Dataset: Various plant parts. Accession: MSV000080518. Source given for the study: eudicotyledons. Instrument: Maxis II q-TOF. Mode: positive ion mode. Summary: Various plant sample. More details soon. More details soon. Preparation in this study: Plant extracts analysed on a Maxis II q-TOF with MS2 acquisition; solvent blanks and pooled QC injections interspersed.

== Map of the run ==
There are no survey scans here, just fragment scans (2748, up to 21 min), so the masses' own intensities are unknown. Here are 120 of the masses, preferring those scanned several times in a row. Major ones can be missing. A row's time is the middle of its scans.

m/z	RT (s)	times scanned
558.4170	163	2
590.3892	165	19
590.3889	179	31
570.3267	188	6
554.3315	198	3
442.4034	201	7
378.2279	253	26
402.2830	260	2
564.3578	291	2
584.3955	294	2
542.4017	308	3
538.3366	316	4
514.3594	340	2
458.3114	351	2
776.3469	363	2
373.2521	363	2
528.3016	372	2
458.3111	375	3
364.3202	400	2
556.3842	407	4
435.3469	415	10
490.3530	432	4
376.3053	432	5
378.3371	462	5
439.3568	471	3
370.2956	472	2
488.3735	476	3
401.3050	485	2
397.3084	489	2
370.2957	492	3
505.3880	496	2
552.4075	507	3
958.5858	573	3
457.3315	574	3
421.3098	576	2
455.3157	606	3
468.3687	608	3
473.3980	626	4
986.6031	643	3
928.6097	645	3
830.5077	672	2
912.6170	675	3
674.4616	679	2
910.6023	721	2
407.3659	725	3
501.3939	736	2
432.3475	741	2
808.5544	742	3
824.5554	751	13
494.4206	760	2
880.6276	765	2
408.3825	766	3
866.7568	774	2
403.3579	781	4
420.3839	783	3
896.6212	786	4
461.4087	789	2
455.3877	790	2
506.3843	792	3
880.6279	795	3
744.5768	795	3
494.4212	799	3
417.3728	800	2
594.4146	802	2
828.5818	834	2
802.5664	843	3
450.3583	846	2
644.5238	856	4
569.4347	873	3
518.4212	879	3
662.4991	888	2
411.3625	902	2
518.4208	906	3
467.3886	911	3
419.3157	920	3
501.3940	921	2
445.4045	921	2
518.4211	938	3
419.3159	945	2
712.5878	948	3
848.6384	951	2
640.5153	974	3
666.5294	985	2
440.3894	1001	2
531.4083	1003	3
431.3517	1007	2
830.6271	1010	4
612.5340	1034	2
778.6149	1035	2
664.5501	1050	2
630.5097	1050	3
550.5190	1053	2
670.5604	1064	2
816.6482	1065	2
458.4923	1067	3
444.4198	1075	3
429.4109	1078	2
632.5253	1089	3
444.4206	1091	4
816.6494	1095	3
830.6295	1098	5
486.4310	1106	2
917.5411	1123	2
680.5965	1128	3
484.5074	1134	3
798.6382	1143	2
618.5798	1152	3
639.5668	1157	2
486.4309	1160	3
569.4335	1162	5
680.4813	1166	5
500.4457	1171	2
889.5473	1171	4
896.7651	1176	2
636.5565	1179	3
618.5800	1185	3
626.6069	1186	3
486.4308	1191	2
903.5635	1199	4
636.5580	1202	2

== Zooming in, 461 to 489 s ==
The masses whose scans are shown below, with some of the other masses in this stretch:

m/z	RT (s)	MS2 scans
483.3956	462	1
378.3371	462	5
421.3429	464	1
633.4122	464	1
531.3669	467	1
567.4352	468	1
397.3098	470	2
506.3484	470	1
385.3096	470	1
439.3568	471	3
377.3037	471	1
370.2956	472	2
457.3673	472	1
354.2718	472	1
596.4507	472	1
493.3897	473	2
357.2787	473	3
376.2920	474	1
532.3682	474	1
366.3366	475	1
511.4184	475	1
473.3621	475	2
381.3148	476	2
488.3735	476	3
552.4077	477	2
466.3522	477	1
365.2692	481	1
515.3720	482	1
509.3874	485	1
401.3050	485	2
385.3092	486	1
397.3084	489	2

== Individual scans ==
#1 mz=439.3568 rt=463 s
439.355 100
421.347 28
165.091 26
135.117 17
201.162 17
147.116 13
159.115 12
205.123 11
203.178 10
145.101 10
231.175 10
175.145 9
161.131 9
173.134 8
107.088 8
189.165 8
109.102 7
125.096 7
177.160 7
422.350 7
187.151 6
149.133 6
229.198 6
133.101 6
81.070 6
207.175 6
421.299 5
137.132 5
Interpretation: Composition C30H47O2+; not identified further.

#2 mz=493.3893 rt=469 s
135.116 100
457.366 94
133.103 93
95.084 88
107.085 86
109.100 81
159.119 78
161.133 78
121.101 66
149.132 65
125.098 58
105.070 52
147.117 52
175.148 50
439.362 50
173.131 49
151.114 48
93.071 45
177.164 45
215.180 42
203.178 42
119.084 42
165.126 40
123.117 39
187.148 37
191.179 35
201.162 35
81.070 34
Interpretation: Likely formula C30H52O5 ([M+H]+, ion C30H53O5+).

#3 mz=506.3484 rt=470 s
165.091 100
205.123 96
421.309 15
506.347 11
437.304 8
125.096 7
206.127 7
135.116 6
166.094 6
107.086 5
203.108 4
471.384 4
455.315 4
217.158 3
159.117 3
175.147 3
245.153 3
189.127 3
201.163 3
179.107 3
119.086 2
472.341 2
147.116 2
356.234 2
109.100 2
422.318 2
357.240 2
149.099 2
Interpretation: Likely formula C29H44O6 ([M+NH4]+, ion C29H48NO6+).

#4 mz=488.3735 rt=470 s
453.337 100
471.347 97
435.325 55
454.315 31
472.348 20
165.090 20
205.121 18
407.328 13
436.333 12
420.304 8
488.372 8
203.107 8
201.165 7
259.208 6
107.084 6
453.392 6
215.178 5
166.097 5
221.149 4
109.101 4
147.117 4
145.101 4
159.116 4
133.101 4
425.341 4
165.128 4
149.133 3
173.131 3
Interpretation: Mass differences fit NH3 to 471.347, H2O + NH3 to 453.337. No confident formula. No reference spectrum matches.

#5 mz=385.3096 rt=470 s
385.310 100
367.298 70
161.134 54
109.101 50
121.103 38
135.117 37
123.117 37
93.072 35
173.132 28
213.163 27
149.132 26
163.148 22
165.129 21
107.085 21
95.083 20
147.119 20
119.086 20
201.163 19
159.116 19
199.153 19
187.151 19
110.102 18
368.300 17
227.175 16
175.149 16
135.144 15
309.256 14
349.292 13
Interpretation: Composition C26H41O2+; not identified further.

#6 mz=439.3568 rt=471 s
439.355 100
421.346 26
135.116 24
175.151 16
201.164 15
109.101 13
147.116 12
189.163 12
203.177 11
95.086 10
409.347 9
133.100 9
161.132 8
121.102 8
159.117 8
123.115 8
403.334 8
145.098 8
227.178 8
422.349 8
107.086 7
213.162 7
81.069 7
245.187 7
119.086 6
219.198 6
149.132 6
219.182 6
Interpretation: Composition C30H47O2+; not identified further.

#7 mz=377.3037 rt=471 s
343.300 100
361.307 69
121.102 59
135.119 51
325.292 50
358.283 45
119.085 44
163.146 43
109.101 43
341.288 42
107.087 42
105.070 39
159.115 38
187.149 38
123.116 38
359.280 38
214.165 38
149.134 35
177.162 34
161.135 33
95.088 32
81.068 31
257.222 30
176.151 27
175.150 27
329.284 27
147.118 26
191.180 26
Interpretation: Composition C24H41O3+; not identified further.

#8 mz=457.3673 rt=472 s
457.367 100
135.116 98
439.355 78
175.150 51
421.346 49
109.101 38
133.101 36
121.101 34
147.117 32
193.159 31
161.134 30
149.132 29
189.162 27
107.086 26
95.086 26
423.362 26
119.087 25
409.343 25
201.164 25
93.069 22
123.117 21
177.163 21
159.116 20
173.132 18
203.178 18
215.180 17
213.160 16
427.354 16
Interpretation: Mass differences fit 2 H2O to 421.346. Likely formula C30H48O3 ([M+H]+, ion C30H49O3+).

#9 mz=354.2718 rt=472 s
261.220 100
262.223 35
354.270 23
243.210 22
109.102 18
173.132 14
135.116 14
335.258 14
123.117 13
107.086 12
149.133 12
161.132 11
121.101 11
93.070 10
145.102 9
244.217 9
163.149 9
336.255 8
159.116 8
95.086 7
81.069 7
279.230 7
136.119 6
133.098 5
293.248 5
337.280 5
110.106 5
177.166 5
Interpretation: Fragments with one fitting formula: 145.102 C11H13+, 95.086 C7H11+, 93.070 C7H9+. No confident formula. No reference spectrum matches.

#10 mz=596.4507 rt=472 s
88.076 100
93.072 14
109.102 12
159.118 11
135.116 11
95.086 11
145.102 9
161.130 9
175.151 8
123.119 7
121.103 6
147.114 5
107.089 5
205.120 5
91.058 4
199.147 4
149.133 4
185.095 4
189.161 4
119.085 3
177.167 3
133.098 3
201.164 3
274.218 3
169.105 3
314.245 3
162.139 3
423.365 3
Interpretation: Tentative composition C34H62NO7+.

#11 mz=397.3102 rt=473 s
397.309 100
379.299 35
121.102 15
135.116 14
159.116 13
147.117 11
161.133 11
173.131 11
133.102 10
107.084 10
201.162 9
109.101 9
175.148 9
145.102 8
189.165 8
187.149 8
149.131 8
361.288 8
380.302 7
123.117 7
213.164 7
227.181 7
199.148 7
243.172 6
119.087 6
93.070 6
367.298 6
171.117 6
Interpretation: Composition C27H41O2+; not identified further.

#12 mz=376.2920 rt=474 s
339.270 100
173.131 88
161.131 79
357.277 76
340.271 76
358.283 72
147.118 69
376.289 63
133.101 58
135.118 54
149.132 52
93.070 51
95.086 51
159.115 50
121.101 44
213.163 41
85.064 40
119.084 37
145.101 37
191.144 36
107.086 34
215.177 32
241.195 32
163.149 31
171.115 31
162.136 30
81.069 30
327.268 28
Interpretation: Mass differences fit H2O to 358.283, 2 H2O to 340.271. Fragments with one fitting formula: 145.101 C11H13+, 107.086 C8H11+, 95.086 C7H11+, 93.070 C7H9+, 81.069 C6H9+. No confident formula. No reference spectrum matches.

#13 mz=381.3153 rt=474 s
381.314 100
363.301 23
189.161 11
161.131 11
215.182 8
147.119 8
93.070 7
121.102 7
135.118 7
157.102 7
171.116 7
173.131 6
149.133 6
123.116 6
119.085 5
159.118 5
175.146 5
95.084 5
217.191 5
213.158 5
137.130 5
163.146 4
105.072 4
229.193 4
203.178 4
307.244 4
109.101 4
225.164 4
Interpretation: Composition C27H41O+; not identified further. This ion alone may not settle the call.

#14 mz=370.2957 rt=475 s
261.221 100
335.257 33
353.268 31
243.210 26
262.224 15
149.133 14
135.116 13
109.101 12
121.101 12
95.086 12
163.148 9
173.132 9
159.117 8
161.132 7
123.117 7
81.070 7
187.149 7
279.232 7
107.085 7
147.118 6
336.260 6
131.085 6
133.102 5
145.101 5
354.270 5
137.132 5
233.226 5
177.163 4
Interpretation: Likely formula C21H36O4 ([M+NH4]+, ion C21H40NO4+).

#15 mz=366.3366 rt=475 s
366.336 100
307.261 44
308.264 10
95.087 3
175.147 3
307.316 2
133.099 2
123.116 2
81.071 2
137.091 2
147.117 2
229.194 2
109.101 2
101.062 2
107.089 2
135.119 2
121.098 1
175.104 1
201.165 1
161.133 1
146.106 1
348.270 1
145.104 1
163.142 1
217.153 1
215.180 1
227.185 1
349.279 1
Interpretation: Composition C23H44NO2+; not identified further. A better scan would help confirm this.

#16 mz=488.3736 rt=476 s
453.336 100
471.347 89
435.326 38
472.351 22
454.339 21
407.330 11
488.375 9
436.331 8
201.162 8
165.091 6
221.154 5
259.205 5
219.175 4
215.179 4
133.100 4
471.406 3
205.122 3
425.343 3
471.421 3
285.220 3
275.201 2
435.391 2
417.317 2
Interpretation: Composition C30H50NO4+; not identified further.

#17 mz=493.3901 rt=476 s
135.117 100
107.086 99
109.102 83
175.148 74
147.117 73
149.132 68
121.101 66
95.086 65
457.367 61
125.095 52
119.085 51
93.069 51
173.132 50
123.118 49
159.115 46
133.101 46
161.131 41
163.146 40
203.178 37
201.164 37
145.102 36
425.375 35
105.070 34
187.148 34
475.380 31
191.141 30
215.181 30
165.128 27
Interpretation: Mass differences fit H2O to 475.380. Likely formula C30H52O5 ([M+H]+, ion C30H53O5+).

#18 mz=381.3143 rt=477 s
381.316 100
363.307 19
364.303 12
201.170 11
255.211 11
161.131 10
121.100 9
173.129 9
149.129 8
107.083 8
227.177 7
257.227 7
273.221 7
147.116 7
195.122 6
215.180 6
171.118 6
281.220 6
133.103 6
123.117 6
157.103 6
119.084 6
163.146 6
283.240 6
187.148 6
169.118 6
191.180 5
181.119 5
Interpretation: Composition C27H41O+; not identified further. This ion alone may not settle the call.

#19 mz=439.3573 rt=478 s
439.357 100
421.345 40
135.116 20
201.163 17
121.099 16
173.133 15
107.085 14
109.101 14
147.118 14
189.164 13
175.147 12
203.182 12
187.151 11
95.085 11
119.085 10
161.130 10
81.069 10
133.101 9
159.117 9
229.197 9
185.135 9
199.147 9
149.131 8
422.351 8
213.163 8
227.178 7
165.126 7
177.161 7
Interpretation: Composition C30H47O2+; not identified further.

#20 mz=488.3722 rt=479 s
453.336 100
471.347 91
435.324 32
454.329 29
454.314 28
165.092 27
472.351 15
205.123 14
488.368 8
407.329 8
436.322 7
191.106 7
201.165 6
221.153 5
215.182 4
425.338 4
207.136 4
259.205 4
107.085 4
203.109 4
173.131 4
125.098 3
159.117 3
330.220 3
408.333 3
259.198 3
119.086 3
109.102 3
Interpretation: Tentative composition C30H50NO4+. This ion alone may not settle the call.

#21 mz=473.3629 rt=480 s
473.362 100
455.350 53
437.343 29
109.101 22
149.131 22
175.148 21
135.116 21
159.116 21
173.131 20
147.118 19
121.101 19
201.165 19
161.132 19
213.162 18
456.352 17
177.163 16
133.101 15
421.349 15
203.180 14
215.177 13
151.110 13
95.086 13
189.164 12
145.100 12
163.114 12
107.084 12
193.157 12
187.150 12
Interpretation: Composition C30H49O4+; not identified further.

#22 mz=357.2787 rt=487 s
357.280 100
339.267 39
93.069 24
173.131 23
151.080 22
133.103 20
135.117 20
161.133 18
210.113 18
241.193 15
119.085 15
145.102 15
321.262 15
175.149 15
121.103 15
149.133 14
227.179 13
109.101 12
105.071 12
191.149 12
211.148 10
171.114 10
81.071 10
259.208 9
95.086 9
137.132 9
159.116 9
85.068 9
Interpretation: Mass differences fit H2O to 339.267. Composition C24H37O2+; not identified further.

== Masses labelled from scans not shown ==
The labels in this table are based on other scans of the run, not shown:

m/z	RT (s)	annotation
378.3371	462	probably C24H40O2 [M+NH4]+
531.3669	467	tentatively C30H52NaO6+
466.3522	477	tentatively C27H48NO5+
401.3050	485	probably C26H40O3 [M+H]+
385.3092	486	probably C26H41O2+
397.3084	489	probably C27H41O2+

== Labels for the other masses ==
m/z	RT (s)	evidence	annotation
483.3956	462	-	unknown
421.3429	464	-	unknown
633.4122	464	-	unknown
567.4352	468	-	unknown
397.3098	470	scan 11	C27H41O2+
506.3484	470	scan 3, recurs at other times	probably C29H44O6 [M+NH4]+ (perhaps background, or a peak's tail)
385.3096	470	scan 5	C26H41O2+
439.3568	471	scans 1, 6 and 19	C30H47O2+
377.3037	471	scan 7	probably C24H41O3+
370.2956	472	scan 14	probably C21H36O4 [M+NH4]+
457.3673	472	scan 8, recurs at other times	probably C30H48O3 [M+H]+ (perhaps background, or a peak's tail)
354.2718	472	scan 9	unknown
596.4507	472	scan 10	tentatively C34H62NO7+
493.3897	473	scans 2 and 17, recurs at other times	probably C30H52O5 [M+H]+ (perhaps background, or a peak's tail)
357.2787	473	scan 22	probably C24H37O2+
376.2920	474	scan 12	unknown
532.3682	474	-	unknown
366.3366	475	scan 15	probably C23H44NO2+
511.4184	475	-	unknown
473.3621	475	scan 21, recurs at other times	C30H49O4+ (perhaps background, or a peak's tail)
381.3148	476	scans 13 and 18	probably C27H41O+
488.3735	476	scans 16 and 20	C30H50NO4+
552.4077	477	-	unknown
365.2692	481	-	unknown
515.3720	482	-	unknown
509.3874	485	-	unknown